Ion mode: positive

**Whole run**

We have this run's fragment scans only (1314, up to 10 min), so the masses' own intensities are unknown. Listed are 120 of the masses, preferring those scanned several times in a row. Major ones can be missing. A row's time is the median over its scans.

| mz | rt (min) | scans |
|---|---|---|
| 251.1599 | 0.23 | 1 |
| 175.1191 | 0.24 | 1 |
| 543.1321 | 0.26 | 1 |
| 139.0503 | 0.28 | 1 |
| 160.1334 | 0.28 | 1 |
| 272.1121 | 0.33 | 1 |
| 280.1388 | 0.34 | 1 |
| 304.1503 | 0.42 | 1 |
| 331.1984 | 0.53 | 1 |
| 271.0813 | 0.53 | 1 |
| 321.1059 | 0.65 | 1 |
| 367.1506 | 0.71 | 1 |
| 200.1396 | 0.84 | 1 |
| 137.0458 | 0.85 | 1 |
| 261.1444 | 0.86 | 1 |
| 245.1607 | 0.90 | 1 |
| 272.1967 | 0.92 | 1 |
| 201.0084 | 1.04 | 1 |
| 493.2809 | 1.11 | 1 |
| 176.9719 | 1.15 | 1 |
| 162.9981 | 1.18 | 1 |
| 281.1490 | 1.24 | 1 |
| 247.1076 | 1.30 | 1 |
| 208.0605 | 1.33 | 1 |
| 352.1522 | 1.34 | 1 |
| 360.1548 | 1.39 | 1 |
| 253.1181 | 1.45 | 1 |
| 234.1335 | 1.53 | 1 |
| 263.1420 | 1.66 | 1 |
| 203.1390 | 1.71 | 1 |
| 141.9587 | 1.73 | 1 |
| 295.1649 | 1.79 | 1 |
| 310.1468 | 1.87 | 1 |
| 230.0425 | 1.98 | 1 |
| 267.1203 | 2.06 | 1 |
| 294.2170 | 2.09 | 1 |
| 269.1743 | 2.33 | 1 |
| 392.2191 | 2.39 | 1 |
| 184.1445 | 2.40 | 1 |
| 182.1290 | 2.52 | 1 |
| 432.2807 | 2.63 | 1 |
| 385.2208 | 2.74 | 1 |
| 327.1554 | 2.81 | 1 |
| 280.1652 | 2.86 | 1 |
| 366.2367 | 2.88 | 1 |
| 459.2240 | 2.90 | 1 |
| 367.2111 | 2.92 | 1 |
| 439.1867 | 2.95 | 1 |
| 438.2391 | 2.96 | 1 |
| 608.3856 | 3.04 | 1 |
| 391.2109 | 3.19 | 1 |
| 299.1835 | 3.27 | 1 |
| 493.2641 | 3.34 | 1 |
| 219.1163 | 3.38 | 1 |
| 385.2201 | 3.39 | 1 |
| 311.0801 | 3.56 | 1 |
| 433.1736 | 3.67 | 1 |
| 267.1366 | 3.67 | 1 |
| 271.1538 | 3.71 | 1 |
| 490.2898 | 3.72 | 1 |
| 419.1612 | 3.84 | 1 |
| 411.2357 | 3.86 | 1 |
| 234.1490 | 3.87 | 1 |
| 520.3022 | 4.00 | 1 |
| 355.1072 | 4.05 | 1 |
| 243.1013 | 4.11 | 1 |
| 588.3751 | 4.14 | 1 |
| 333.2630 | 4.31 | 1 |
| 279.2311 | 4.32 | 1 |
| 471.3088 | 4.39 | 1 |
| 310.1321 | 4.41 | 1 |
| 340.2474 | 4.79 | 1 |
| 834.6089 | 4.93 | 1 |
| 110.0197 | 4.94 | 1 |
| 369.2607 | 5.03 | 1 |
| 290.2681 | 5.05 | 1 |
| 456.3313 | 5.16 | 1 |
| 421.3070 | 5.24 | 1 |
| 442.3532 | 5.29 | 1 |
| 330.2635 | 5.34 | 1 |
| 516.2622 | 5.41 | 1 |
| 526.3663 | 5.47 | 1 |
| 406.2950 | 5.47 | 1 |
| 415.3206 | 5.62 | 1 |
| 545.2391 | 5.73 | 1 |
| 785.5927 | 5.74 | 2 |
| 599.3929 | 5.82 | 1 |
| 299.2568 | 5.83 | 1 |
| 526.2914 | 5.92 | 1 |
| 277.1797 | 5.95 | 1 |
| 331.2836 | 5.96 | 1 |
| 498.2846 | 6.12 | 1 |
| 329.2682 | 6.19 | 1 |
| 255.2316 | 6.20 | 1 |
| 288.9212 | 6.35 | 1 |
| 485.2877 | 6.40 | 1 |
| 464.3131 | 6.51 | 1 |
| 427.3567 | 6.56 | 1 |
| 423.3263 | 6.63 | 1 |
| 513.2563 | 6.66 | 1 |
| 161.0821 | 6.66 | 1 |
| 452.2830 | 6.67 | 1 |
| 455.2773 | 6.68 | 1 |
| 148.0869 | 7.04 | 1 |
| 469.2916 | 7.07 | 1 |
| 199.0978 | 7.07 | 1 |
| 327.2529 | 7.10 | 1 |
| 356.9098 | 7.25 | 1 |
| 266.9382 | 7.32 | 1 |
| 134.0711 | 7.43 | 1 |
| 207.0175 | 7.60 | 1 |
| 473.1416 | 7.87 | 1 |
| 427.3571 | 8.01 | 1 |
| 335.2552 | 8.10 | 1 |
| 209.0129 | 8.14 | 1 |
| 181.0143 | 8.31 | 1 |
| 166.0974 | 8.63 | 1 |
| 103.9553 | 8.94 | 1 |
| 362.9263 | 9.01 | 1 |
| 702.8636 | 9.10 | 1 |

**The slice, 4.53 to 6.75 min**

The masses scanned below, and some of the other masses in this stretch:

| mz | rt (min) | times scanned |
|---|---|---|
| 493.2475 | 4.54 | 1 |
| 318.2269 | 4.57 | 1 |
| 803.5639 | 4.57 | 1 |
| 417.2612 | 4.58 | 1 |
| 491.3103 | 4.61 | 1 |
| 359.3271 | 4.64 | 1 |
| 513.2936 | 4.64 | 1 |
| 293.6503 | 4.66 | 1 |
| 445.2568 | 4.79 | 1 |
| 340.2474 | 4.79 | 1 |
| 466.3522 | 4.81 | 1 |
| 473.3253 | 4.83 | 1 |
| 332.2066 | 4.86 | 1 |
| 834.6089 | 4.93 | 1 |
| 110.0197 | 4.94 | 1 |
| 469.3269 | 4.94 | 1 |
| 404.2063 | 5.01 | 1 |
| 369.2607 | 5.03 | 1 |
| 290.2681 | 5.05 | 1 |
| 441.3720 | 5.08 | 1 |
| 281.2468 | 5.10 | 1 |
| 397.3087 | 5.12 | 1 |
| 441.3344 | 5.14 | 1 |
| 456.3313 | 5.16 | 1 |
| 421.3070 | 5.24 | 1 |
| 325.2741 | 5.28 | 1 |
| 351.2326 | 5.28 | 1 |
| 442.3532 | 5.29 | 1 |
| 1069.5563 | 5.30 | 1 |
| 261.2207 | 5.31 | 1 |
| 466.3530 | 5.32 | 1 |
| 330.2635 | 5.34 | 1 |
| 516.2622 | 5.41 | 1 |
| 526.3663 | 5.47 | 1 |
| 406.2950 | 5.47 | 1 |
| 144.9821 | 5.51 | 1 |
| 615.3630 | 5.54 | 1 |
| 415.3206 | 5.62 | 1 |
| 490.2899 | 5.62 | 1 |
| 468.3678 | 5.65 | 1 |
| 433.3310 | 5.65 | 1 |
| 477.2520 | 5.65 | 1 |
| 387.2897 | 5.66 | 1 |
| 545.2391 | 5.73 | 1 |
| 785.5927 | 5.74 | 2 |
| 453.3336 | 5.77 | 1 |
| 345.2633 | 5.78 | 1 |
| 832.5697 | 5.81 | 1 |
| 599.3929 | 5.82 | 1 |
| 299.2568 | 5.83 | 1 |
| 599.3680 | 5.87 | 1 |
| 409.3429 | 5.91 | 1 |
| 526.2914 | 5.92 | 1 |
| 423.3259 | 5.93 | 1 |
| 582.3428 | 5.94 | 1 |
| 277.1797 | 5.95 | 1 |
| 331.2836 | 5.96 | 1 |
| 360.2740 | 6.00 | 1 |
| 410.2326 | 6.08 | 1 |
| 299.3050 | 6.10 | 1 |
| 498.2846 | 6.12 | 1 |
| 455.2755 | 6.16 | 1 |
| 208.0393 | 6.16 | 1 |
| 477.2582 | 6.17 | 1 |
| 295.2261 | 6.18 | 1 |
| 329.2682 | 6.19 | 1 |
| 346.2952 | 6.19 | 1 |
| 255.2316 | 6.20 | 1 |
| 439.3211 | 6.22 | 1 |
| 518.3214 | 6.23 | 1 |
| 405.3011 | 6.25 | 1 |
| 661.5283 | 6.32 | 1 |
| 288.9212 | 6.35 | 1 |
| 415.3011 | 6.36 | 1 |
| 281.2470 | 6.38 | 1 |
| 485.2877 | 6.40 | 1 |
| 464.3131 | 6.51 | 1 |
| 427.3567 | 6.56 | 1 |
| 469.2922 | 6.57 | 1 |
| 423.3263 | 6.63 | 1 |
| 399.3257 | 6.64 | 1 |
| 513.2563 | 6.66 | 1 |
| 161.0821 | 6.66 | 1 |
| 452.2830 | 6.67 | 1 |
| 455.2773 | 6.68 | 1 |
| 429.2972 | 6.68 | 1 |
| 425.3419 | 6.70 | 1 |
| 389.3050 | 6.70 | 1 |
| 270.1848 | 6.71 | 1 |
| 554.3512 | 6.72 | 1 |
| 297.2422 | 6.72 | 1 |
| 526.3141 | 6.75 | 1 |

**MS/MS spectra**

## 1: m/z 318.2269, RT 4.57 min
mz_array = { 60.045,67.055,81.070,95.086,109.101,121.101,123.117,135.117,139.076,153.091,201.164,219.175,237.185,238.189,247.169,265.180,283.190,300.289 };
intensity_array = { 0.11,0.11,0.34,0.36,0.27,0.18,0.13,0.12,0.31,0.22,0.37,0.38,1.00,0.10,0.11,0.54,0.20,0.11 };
Ion formula C16H32NO5+; adduct and structure open.
Fragment ions:
m/z 67.055 C5H7+
m/z 81.070 C6H9+
m/z 95.086 C7H11+
m/z 109.101 C8H13+
m/z 121.101 C9H13+
m/z 123.117 C9H15+
m/z 135.117 C10H15+
m/z 139.076 C8H11O2+
m/z 153.091 C9H13O2+
m/z 201.164 C15H21+
m/z 219.175 C15H23O+
m/z 237.185 C15H25O2+
m/z 247.169 C16H23O2+
m/z 265.180 C16H25O3+
m/z 283.190 C16H27O4+

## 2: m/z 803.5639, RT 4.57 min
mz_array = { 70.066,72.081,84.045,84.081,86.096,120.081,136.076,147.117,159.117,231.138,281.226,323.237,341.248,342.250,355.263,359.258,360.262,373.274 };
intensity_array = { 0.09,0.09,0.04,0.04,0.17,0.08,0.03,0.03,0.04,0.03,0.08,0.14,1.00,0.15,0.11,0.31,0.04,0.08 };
Fragments with one fitting formula: 120.081 C8H10N+, 86.096 C5H12N+, 72.081 C4H10N+, 70.066 C4H8N+.

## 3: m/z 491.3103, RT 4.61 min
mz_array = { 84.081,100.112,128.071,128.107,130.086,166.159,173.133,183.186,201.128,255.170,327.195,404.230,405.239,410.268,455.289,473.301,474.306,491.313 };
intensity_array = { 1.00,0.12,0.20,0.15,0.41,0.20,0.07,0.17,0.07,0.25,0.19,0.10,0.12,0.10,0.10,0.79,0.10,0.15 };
Best ion formula, uncertain: C27H43N2O6+.
Fragment ions:
m/z 84.081 C5H10N+
m/z 100.112 C6H14N+
m/z 128.071 C6H10NO2+
m/z 128.107 C7H14NO+
m/z 130.086 C6H12NO2+
m/z 166.159 C11H20N+
m/z 173.133 C13H17+
m/z 183.186 C11H23N2+
m/z 201.128 C14H17O+
m/z 255.170 C13H23N2O3+
m/z 327.195 C21H27O3+
m/z 404.230 C22H32N2O5+•
m/z 405.239 C22H33N2O5+
m/z 410.268 C26H36NO3+
m/z 455.289 C27H39N2O4+
m/z 473.301 C27H41N2O5+
m/z 491.313 C27H43N2O6+ (precursor)

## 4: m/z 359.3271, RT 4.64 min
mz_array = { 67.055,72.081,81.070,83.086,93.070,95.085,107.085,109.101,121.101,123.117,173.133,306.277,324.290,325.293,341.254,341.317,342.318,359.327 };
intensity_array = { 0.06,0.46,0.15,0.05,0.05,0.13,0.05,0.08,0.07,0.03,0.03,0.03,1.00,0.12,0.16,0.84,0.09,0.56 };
Likely formula C20H42N2O3 ([M+H]+, ion C20H43N2O3+).
Fragment ions:
m/z 67.055 C5H7+
m/z 72.081 C4H10N+
m/z 81.070 C6H9+
m/z 83.086 C6H11+
m/z 93.070 C7H9+
m/z 95.085 C7H11+
m/z 107.085 C8H11+
m/z 109.101 C8H13+
m/z 121.101 C9H13+
m/z 324.290 C20H38NO2+
m/z 341.317 C20H41N2O2+
m/z 359.327 C20H43N2O3+ (precursor)
Possible structures for C20H42N2O3 [M+H]+ (probability):
NCCCCNC(=O)CCCCCCCCC(O)CCCCCCO (in silico): 9%
NCCCCNC(=O)CCCCCCCC(O)CCCCCCCO (in silico): 7%
something else: 84%

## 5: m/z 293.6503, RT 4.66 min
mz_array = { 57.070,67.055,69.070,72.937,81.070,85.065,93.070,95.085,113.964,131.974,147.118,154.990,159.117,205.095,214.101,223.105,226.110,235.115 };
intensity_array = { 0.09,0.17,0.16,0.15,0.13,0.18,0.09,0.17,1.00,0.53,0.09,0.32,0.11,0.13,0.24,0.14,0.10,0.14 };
Fragments with one fitting formula: 93.070 C7H9+, 85.065 C5H9O+, 81.070 C6H9+, 69.070 C5H9+, 67.055 C5H7+, 57.070 C4H9+.

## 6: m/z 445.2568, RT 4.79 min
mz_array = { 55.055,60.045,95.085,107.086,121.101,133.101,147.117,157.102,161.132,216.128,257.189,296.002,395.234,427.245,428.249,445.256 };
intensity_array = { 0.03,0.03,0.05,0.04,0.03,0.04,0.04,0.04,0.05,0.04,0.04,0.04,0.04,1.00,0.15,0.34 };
Likely formula C24H38O6 ([M+Na]+, ion C24H38NaO6+).
Fragment ions:
m/z 95.085 C7H11+
m/z 161.132 C12H17+
m/z 257.189 C18H25O+
m/z 427.245 C24H36NaO5+
m/z 445.256 C24H38NaO6+ (precursor)

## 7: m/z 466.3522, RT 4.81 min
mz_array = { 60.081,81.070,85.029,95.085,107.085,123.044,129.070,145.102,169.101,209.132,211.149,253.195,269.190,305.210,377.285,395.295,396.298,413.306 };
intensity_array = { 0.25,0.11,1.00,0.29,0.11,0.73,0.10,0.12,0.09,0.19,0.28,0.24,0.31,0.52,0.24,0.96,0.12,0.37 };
Level 3: CAR 20:3;O | C27H47NO5 | [M+H]+.
Fragment ions:
m/z 60.081 C3H10N+
m/z 81.070 C6H9+
m/z 85.029 C4H5O2+
m/z 95.085 C7H11+
m/z 107.085 C8H11+
m/z 123.044 C7H7O2+
m/z 129.070 C10H9+
m/z 145.102 C11H13+
m/z 169.101 C13H13+
m/z 209.132 C16H17+
m/z 211.149 C16H19+
m/z 253.195 C19H25+
m/z 377.285 C27H37O+
m/z 395.295 C27H39O2+
m/z 413.306 C27H41O3+

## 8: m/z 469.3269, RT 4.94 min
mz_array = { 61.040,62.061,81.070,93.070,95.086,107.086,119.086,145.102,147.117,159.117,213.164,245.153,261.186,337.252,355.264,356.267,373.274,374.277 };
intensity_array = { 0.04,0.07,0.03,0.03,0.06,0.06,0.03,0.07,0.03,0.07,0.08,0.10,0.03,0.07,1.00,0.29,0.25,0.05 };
Likely formula C25H41NO6 ([M+NH4]+, ion C25H45N2O6+).
Fragment ions:
m/z 62.061 C2H8NO+
m/z 95.086 C7H11+
m/z 107.086 C8H11+
m/z 145.102 C11H13+
m/z 159.117 C12H15+
m/z 213.164 C16H21+
m/z 245.153 C16H21O2+
m/z 337.252 C24H33O+
m/z 355.264 C24H35O2+
m/z 373.274 C24H37O3+
Possible structures for C25H41NO6 [M+NH4]+ (probability):
CC(CCC(=O)O)C1CCC2C3C(O)CC4CC(OC(N)=O)CCC4(C)C3CC(O)C12C (in silico): 22%
something else: 78%

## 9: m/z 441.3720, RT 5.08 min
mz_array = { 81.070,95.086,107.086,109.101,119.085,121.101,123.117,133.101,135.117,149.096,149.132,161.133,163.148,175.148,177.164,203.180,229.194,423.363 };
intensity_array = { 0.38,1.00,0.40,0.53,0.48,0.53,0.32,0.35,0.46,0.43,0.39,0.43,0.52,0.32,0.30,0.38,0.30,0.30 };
Level 2: Soyaspongenol C | C30H48O2 | [M+H]+ | CC1(C)C=CC2(C)CCC3(C)C(=CCC4C5(C)CCC(O)C(C)(CO)C5CCC43C)C2C1 The spectrum does not separate it from 22-Hydoxy-2-hopen-1-one (CC(C)(O)C1CCC2(C)C1CCC1(C)C2CCC2C3(C)C(=O)C=CC(C)(C)C3CCC21C).
Fragment ions:
m/z 81.070 C6H9+
m/z 95.086 C7H11+
m/z 107.086 C8H11+
m/z 109.101 C8H13+
m/z 119.085 C9H11+
m/z 121.101 C9H13+
m/z 123.117 C9H15+
m/z 133.101 C10H13+
m/z 135.117 C10H15+
m/z 149.132 C11H17+
m/z 161.133 C12H17+
m/z 163.148 C12H19+
m/z 175.148 C13H19+
m/z 177.164 C13H21+
m/z 203.180 C15H23+
m/z 229.194 C17H25+
m/z 423.363 C30H47O+

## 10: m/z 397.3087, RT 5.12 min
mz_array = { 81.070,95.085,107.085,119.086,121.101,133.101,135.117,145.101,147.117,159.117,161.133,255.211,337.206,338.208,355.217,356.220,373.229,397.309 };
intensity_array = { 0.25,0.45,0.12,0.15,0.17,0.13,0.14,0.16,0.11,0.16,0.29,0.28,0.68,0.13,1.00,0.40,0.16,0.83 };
Best ion formula, uncertain: C27H41O2+.
Fragment ions:
m/z 81.070 C6H9+
m/z 95.085 C7H11+
m/z 107.085 C8H11+
m/z 119.086 C9H11+
m/z 121.101 C9H13+
m/z 133.101 C10H13+
m/z 135.117 C10H15+
m/z 145.101 C11H13+
m/z 147.117 C11H15+
m/z 159.117 C12H15+
m/z 161.133 C12H17+
m/z 255.211 C19H27+
m/z 397.309 C27H41O2+ (precursor)

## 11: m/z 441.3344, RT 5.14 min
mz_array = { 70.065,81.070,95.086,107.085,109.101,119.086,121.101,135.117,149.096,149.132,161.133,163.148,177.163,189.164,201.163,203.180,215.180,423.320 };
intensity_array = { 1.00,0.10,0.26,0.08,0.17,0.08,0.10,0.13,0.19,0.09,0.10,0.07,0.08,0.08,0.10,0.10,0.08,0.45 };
Fragments with one fitting formula: 163.148 C12H19+, 161.133 C12H17+, 149.132 C11H17+, 149.096 C10H13O+, 135.117 C10H15+, 121.101 C9H13+, 119.086 C9H11+, 109.101 C8H13+, 107.085 C8H11+, 95.086 C7H11+, 81.070 C6H9+, 70.065 C4H8N+.

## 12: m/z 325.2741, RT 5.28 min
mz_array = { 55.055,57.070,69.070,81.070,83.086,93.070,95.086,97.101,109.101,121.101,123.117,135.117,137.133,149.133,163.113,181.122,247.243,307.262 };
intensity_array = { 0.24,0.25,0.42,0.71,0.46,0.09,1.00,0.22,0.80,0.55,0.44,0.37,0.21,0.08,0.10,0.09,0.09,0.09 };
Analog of FA 16:1; mass difference +70.0419, +C4H6O. (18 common, 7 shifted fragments) That gives C20H36O3 ([M+H]+). The scaffold is a hypothesis.
Fragment ions:
m/z 55.055 C4H7+
m/z 57.070 C4H9+
m/z 69.070 C5H9+
m/z 81.070 C6H9+
m/z 83.086 C6H11+
m/z 93.070 C7H9+
m/z 95.086 C7H11+
m/z 97.101 C7H13+
m/z 109.101 C8H13+
m/z 121.101 C9H13+
m/z 123.117 C9H15+
m/z 135.117 C10H15+
m/z 137.133 C10H17+
m/z 149.133 C11H17+
m/z 163.113 C11H15O+
m/z 181.122 C11H17O2+
m/z 307.262 C20H35O2+

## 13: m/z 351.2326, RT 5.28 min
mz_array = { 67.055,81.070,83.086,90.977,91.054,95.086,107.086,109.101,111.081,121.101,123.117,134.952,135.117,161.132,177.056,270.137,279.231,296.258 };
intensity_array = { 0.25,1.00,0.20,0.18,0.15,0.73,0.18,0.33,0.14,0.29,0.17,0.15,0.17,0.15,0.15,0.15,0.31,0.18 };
Ion formula C24H31O2+; adduct and structure open. Possibly formed in the source.
Fragment ions:
m/z 67.055 C5H7+
m/z 81.070 C6H9+
m/z 83.086 C6H11+
m/z 91.054 C7H7+
m/z 95.086 C7H11+
m/z 107.086 C8H11+
m/z 109.101 C8H13+
m/z 111.081 C7H11O+
m/z 121.101 C9H13+
m/z 123.117 C9H15+
m/z 135.117 C10H15+
m/z 161.132 C12H17+

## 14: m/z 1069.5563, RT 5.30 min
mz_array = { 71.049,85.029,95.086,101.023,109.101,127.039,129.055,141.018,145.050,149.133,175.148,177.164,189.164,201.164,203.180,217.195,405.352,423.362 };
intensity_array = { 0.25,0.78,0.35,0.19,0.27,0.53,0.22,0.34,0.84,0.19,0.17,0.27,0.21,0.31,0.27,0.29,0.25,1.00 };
[M+H]+ of C54H84O21: Soyasaponin bg, CC1=C(O)C(=O)CC(OC2CC(C)(C)CC3C4=CCC5C6(C)CCC(OC7OC(C(=O)O)C(O)C(O)C7OC7OC(CO)C(O)C(O)C7OC7OC(C)C(O)C(O)C7O)C(C)(CO)C6CCC5(C)C4(C)CCC23C)O1, or an isomer much like it.
Fragment ions:
m/z 71.049 C4H7O+
m/z 85.029 C4H5O2+
m/z 95.086 C7H11+
m/z 101.023 C4H5O3+
m/z 109.101 C8H13+
m/z 127.039 C6H7O3+
m/z 129.055 C6H9O3+
m/z 141.018 C6H5O4+
m/z 145.050 C6H9O4+
m/z 149.133 C11H17+
m/z 175.148 C13H19+
m/z 177.164 C13H21+
m/z 189.164 C14H21+
m/z 201.164 C15H21+
m/z 203.180 C15H23+
m/z 217.195 C16H25+
m/z 405.352 C30H45+
m/z 423.362 C30H47O+
Possible structures (probability):
Soyasaponin bg, CC1=C(O)C(=O)CC(OC2CC(C)(C)CC3C4=CCC5C6(C)CCC(OC7OC(C(=O)O)C(O)C(O)C7OC7OC(CO)C(O)C(O)C7OC7OC(C)C(O)C(O)C7O)C(C)(CO)C6CCC5(C)C4(C)CCC23C)O1 as [M+H]+: 22%
Primulic acid, CC1OC(OC2C(OC3CCC4(C)C(CCC5(C)C4CC=C4C6CC(C)(C)CCC6(CO)C(O)CC45C)C3(C)C)OC(C(=O)O)C(OC3OC(COC4OC(CO)C(O)C(O)C4O)C(O)C(O)C3O)C2O)C(O)C(O)C1O as [M+H-2H2O]+: 3%
something else: 75%

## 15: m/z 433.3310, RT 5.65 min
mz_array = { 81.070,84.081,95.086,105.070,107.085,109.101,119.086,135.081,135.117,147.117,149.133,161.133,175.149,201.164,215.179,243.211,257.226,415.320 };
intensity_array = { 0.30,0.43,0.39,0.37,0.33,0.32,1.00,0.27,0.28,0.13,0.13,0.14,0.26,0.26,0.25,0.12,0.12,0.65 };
Precursor loses H2O to 415.320. Fragments with one fitting formula: 161.133 C12H17+, 149.133 C11H17+, 147.117 C11H15+, 135.117 C10H15+, 135.081 C9H11O+, 119.086 C9H11+, 109.101 C8H13+, 107.085 C8H11+, 105.070 C8H9+, 95.086 C7H11+, 84.081 C5H10N+, 81.070 C6H9+.

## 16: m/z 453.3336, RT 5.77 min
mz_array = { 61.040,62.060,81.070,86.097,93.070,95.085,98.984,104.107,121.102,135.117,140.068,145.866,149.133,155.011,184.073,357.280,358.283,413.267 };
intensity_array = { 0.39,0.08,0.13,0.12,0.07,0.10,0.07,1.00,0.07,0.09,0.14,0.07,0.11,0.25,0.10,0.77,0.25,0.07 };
Fragments with one fitting formula: 149.133 C11H17+, 135.117 C10H15+, 121.102 C9H13+, 104.107 C5H14NO+, 95.085 C7H11+, 93.070 C7H9+, 86.097 C5H12N+, 81.070 C6H9+, 62.060 C2H8NO+. Formula candidates: C25H45N2O5+, score 0.09.

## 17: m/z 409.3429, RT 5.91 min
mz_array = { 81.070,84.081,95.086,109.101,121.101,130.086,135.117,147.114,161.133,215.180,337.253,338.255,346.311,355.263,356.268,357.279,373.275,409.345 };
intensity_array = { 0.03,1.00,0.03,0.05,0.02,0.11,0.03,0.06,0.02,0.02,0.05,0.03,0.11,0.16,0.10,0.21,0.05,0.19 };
Likely formula C24H44N2O3 ([M+H]+, ion C24H45N2O3+). Likely class: Carboxylic acids and derivatives.
Fragment ions:
m/z 84.081 C5H10N+
m/z 109.101 C8H13+
m/z 130.086 C6H12NO2+
m/z 346.311 C23H40NO+
m/z 409.345 C24H45N2O3+ (precursor)

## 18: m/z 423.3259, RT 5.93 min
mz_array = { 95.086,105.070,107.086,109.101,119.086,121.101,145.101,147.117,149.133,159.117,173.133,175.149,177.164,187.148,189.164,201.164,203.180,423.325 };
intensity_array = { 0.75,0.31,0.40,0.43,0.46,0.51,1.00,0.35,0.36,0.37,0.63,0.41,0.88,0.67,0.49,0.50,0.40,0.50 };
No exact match. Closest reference: 3-Hydroxy-11-ursen-28,13-olide, CC1CCC23CCC4(C)C5(C)CCC6C(C)(C)C(O)CCC6(C)C5C=CC4(OC2=O)C3C1C ([M+H-H2O]+ 437.3414), shifted by -14.0157 (-CH2). 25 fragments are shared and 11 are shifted. Ion formula C29H43O2+. The formula is firmer than the structure.
Fragment ions:
m/z 95.086 C7H11+
m/z 105.070 C8H9+
m/z 107.086 C8H11+
m/z 109.101 C8H13+
m/z 119.086 C9H11+
m/z 121.101 C9H13+
m/z 145.101 C11H13+
m/z 147.117 C11H15+
m/z 149.133 C11H17+
m/z 159.117 C12H15+
m/z 173.133 C13H17+
m/z 175.149 C13H19+
m/z 177.164 C13H21+
m/z 187.148 C14H19+
m/z 189.164 C14H21+
m/z 201.164 C15H21+
m/z 203.180 C15H23+
m/z 423.325 C29H43O2+ (precursor)

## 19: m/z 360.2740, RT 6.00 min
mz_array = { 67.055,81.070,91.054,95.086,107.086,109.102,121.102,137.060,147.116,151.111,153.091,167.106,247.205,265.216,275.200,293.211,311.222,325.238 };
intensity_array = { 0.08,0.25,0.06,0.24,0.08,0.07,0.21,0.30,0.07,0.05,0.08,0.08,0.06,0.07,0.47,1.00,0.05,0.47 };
Likely formula C19H34O5 ([M+NH4]+, ion C19H38NO5+).
Fragment ions:
m/z 67.055 C5H7+
m/z 81.070 C6H9+
m/z 91.054 C7H7+
m/z 95.086 C7H11+
m/z 107.086 C8H11+
m/z 109.102 C8H13+
m/z 121.102 C9H13+
m/z 137.060 C8H9O2+
m/z 147.116 C11H15+
m/z 151.111 C10H15O+
m/z 153.091 C9H13O2+
m/z 167.106 C10H15O2+
m/z 247.205 C17H27O+
m/z 265.216 C17H29O2+
m/z 275.200 C18H27O2+
m/z 293.211 C18H29O3+
m/z 311.222 C18H31O4+
m/z 325.238 C19H33O4+

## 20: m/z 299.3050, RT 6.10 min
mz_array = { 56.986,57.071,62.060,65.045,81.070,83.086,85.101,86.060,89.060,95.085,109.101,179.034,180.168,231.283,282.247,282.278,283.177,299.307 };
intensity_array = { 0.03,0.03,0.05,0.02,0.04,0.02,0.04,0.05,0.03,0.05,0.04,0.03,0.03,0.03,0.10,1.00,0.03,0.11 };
Likely formula C18H38N2O ([M+H]+, ion C18H39N2O+).
Fragment ions:
m/z 62.060 C2H8NO+
m/z 81.070 C6H9+
m/z 86.060 C4H8NO+
m/z 95.085 C7H11+
m/z 282.278 C18H36NO+
m/z 299.307 C18H39N2O+ (precursor)
Possible structures for C18H38N2O [M+H]+ (probability):
N-(2-aminoethyl)hexadecanamide, CCCCCCCCCCCCCCCC(=O)NCCN: 45%
something else: 55%

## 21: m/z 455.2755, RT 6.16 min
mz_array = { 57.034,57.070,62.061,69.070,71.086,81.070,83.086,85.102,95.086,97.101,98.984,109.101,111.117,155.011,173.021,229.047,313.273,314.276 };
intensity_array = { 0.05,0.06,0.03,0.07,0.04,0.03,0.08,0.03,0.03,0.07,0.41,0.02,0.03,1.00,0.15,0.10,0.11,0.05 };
A weak lead: LPG O-15:1, C21H43O8P, [M+H]+.
Fragment ions:
m/z 57.034 C3H5O+
m/z 57.070 C4H9+
m/z 69.070 C5H9+
m/z 71.086 C5H11+
m/z 83.086 C6H11+
m/z 97.101 C7H13+
m/z 98.984 H4O4P+
m/z 155.011 C3H8O5P+
m/z 173.021 C3H10O6P+
m/z 229.047 C6H14O7P+
m/z 313.273 C19H37O3+

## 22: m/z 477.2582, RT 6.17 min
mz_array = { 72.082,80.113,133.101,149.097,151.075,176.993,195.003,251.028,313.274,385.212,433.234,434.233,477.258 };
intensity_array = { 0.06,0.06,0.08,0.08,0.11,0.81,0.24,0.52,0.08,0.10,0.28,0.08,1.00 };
Elutes with scan 21, and the two masses fit one molecule, C21H43O8P, as [M+H]+ there and [M+Na]+ here. That would make the ion C21H43NaO8P+.
Fragment ions:
m/z 133.101 C10H13+
m/z 149.097 C10H13O+
m/z 151.075 C9H11O2+
m/z 176.993 C3H7NaO5P+
m/z 195.003 C3H9NaO6P+
m/z 313.274 C19H37O3+
m/z 385.212 C18H35NaO5P+
m/z 477.258 C21H43NaO8P+ (precursor)

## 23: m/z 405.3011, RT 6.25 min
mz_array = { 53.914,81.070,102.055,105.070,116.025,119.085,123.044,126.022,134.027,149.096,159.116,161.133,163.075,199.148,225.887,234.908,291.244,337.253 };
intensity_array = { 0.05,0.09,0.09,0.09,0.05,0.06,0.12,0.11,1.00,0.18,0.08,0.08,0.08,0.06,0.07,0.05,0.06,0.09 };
Ion formula C25H41O4+; adduct and structure open. A better scan would help confirm this. Much of the strong signal is not assigned to this ion.

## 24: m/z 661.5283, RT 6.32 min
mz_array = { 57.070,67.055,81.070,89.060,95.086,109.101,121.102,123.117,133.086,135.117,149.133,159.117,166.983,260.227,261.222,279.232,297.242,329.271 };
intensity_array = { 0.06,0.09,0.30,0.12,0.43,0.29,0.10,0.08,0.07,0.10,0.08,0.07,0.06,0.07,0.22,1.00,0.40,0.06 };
Formula candidates: C36H74N2O6P+, score 0.54. Top candidate: [M+H]+ of C36H73N2O6P. If C36H74N2O6P+: assigned product ions: 297.242 C18H33O3+, 279.232 C18H31O2+, 261.222 C18H29O+, 159.117 C12H15+, 149.133 C11H17+, 135.117 C10H15+, 123.117 C9H15+, 121.102 C9H13+, 109.101 C8H13+, 95.086 C7H11+, 81.070 C6H9+, 67.055 C5H7+, 57.070 C4H9+.

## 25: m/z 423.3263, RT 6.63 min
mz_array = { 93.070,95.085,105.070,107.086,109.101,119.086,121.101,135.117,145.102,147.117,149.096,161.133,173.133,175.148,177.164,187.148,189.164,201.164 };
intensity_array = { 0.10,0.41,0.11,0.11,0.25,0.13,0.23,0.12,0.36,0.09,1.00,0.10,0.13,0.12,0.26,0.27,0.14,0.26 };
Ion formula C29H43O2+; adduct and structure open.
Fragment ions:
m/z 93.070 C7H9+
m/z 95.085 C7H11+
m/z 105.070 C8H9+
m/z 107.086 C8H11+
m/z 109.101 C8H13+
m/z 119.086 C9H11+
m/z 121.101 C9H13+
m/z 135.117 C10H15+
m/z 145.102 C11H13+
m/z 147.117 C11H15+
m/z 149.096 C10H13O+
m/z 161.133 C12H17+
m/z 173.133 C13H17+
m/z 175.148 C13H19+
m/z 177.164 C13H21+
m/z 187.148 C14H19+
m/z 189.164 C14H21+
m/z 201.164 C15H21+

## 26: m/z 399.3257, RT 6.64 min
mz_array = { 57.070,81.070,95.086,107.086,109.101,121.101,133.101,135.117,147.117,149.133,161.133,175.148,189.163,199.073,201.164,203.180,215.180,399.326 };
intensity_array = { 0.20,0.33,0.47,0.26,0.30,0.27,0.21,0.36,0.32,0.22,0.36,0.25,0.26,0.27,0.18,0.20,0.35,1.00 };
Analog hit: ChenoDeoxyCholic acid | CC(CCC(=O)O)C1CCC2C3C(O)CC4CC(O)CCC4(C)C3CCC12C | [M+H-2H2O]+ | delta +42.0470 | +C3H6. (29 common, 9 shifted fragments) Ion formula C27H43O2+. The scaffold is a hypothesis.
Fragment ions:
m/z 81.070 C6H9+
m/z 95.086 C7H11+
m/z 107.086 C8H11+
m/z 109.101 C8H13+
m/z 121.101 C9H13+
m/z 133.101 C10H13+
m/z 135.117 C10H15+
m/z 147.117 C11H15+
m/z 149.133 C11H17+
m/z 161.133 C12H17+
m/z 175.148 C13H19+
m/z 189.163 C14H21+
m/z 201.164 C15H21+
m/z 203.180 C15H23+
m/z 215.180 C16H23+
m/z 399.326 C27H43O2+ (precursor)

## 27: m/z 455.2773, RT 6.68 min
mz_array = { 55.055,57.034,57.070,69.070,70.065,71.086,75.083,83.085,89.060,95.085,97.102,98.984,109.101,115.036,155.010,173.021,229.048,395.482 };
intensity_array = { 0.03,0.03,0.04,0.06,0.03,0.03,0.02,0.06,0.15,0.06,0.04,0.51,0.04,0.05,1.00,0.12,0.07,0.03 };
Likely formula C21H43O8P ([M+H]+, ion C21H44O8P+). Likely class: Glycerophospholipids.
Fragment ions:
m/z 69.070 C5H9+
m/z 83.085 C6H11+
m/z 89.060 C4H9O2+
m/z 95.085 C7H11+
m/z 97.102 C7H13+
m/z 98.984 H4O4P+
m/z 155.010 C3H8O5P+
m/z 173.021 C3H10O6P+
m/z 229.048 C6H14O7P+

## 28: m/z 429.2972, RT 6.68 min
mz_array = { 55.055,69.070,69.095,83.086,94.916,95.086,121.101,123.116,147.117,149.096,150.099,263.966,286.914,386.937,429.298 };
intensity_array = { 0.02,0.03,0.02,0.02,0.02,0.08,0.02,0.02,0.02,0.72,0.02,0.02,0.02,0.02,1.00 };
Ion formula C25H42NaO4+; adduct and structure open. Another ion of the same compound would help confirm this.
Fragment ions:
m/z 95.086 C7H11+
m/z 149.096 C10H13O+
m/z 429.298 C25H42NaO4+ (precursor)

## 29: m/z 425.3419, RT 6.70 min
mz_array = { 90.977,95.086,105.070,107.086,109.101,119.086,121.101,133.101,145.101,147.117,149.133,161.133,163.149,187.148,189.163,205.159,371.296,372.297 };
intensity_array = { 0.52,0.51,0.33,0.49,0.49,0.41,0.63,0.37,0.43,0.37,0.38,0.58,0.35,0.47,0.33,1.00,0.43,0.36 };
Ion formula C29H45O2+; adduct and structure open.
Fragment ions:
m/z 95.086 C7H11+
m/z 105.070 C8H9+
m/z 107.086 C8H11+
m/z 109.101 C8H13+
m/z 119.086 C9H11+
m/z 121.101 C9H13+
m/z 133.101 C10H13+
m/z 145.101 C11H13+
m/z 147.117 C11H15+
m/z 149.133 C11H17+
m/z 161.133 C12H17+
m/z 163.149 C12H19+
m/z 187.148 C14H19+
m/z 189.163 C14H21+
m/z 205.159 C14H21O+
m/z 371.296 C25H39O2+

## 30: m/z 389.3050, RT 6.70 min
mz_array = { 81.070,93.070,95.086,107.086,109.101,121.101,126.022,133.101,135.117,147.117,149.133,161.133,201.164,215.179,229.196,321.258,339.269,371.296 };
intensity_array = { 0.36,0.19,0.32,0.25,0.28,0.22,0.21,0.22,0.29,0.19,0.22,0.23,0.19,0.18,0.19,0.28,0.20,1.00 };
Ion formula C25H41O3+; adduct and structure open. Likely class: Steroids and steroid derivatives.
Fragment ions:
m/z 81.070 C6H9+
m/z 93.070 C7H9+
m/z 95.086 C7H11+
m/z 107.086 C8H11+
m/z 109.101 C8H13+
m/z 121.101 C9H13+
m/z 133.101 C10H13+
m/z 135.117 C10H15+
m/z 147.117 C11H15+
m/z 149.133 C11H17+
m/z 161.133 C12H17+
m/z 201.164 C15H21+
m/z 215.179 C16H23+
m/z 229.196 C17H25+
m/z 321.258 C24H33+
m/z 339.269 C24H35O+
m/z 371.296 C25H39O2+

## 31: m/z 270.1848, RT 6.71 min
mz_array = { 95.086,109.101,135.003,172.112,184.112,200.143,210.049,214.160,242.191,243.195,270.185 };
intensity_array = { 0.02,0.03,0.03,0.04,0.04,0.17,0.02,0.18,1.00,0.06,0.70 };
Likely formula C18H23NO ([M+H]+, ion C18H24NO+).
Fragment ions:
m/z 172.112 C12H14N+
m/z 184.112 C13H14N+
m/z 200.143 C14H18N+
m/z 214.160 C15H20N+
m/z 242.191 C17H24N+
m/z 270.185 C18H24NO+ (precursor)

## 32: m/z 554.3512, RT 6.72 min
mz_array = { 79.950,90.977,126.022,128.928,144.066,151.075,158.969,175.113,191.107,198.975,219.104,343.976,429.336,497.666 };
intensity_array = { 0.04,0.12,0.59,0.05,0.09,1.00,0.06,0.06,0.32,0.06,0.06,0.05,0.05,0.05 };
Likely formula C30H51NO6S ([M+H]+, ion C30H52NO6S+). Likely class: Prenol lipids.
Fragment ions:
m/z 126.022 C2H8NO3S+
m/z 144.066 C6H10NO3+
m/z 151.075 C9H11O2+
m/z 191.107 C12H15O2+
m/z 429.336 C28H45O3+
Possible structures for C30H51NO6S [M+H]+ (probability):
Cc1c(O)cc2c(c1C)OC(C)(CCCC(C)CCCC(C)CCCC(C)C(=O)NCCS(=O)(=O)O)CC2 (in silico): 21%
something else: 79%

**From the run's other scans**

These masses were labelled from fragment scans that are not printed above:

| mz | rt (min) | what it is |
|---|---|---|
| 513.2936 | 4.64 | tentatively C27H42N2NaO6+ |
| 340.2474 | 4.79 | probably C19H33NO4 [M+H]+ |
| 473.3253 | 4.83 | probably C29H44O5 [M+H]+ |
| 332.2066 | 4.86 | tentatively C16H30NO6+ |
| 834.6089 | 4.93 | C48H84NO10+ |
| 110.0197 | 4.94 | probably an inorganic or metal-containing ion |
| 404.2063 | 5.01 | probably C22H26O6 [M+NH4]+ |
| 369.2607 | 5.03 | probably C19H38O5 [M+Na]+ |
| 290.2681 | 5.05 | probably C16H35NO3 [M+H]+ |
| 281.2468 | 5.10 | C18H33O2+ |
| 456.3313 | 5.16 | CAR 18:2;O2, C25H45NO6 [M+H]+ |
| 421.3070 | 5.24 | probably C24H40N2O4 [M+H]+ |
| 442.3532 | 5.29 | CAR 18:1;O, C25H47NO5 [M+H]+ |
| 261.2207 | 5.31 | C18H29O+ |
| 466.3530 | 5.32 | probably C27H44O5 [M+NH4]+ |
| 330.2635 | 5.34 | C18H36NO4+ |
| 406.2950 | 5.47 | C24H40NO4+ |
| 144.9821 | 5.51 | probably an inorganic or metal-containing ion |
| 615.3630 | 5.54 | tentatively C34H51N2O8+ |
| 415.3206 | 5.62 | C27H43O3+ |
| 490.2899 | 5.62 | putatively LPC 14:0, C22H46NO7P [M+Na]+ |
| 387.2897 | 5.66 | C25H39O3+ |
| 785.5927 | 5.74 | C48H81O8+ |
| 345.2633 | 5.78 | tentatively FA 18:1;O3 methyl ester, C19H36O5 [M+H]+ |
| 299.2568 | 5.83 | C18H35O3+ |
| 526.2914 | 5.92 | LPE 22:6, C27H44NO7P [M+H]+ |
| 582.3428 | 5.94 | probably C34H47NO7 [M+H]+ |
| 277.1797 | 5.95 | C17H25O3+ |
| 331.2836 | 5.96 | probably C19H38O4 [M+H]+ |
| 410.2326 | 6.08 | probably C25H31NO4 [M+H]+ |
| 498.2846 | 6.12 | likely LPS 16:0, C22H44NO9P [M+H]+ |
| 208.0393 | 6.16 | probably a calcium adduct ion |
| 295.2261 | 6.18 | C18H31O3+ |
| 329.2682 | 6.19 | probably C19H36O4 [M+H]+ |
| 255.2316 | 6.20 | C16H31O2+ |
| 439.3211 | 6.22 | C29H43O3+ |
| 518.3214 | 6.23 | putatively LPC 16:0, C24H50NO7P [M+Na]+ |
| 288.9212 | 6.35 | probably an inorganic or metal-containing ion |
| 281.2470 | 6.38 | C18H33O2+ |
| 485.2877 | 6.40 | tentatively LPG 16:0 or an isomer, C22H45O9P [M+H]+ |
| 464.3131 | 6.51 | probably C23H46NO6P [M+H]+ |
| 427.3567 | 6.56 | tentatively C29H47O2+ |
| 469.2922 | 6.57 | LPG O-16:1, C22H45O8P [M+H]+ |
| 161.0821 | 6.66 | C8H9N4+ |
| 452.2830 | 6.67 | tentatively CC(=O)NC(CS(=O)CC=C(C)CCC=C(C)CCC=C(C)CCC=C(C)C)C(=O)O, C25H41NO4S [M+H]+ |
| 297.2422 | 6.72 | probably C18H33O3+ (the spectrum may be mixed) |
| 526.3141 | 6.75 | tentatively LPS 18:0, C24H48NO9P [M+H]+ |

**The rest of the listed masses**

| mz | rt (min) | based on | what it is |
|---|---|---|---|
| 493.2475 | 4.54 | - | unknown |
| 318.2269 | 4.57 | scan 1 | C16H32NO5+ |
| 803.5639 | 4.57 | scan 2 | unknown |
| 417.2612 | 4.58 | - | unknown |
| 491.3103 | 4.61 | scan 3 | tentatively C27H43N2O6+ |
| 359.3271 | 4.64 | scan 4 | probably C20H42N2O3 [M+H]+ |
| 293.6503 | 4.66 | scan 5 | unknown |
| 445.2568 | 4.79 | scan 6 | probably C24H38O6 [M+Na]+ |
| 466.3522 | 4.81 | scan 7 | CAR 20:3;O, C27H47NO5 [M+H]+ |
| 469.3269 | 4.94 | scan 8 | probably C25H41NO6 [M+NH4]+ |
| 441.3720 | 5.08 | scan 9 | putatively Soyaspongenol C or an isomer, C30H48O2 [M+H]+ |
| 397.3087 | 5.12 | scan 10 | tentatively C27H41O2+ |
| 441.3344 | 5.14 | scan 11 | unknown |
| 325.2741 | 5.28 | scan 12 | probably C20H36O3 [M+H]+ |
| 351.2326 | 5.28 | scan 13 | probably C24H31O2+ |
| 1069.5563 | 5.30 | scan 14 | Soyasaponin bg or an isomer, C54H84O21 [M+H]+ |
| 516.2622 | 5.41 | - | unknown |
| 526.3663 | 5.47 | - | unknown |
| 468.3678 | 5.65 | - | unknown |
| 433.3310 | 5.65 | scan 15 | unknown |
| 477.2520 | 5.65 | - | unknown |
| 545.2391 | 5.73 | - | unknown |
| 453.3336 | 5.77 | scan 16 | unknown |
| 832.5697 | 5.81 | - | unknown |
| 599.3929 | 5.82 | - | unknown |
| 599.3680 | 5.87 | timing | probably [M+NH4]+ of the molecule that gives 582.3428 (C34H47NO7) |
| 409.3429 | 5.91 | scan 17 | probably C24H44N2O3 [M+H]+ |
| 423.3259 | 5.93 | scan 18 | C29H43O2+ |
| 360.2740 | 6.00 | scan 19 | probably C19H34O5 [M+NH4]+ |
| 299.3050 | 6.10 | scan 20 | probably C18H38N2O [M+H]+ |
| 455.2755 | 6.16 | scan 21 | tentatively LPG O-15:1, C21H43O8P [M+H]+ |
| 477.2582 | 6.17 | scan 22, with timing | probably [M+Na]+ of the molecule that gives 455.2755 (tentatively LPG O-15:1) |
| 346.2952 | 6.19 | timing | probably [M+NH4]+ of the molecule that gives 329.2682 (C19H36O4) |
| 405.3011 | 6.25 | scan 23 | probably C25H41O4+ (the spectrum may be mixed) |
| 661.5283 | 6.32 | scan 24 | unknown |
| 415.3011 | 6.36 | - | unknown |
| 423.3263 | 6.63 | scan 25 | C29H43O2+ |
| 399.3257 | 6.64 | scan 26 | C27H43O2+ |
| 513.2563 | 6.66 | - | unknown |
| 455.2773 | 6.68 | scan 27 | probably C21H43O8P [M+H]+ |
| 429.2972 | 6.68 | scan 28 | probably C25H42NaO4+ |
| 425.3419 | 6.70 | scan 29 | C29H45O2+ |
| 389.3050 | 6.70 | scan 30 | C25H41O3+ |
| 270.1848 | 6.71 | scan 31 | probably C18H23NO [M+H]+ |
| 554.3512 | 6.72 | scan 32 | probably C30H51NO6S [M+H]+ |

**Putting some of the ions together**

- At 5.94 min, 2 masses probably come from one molecule, C34H47NO7: 582.3428 [M+H]+ and 599.3680 [M+NH4]+.
- At 6.16 min, 2 masses probably come from one molecule, tentatively LPG O-15:1 (C21H43O8P): 455.2755 [M+H]+ and 477.2582 [M+Na]+.
- At 6.19 min, 2 masses probably come from one molecule, C19H36O4: 329.2682 [M+H]+ and 346.2952 [M+NH4]+.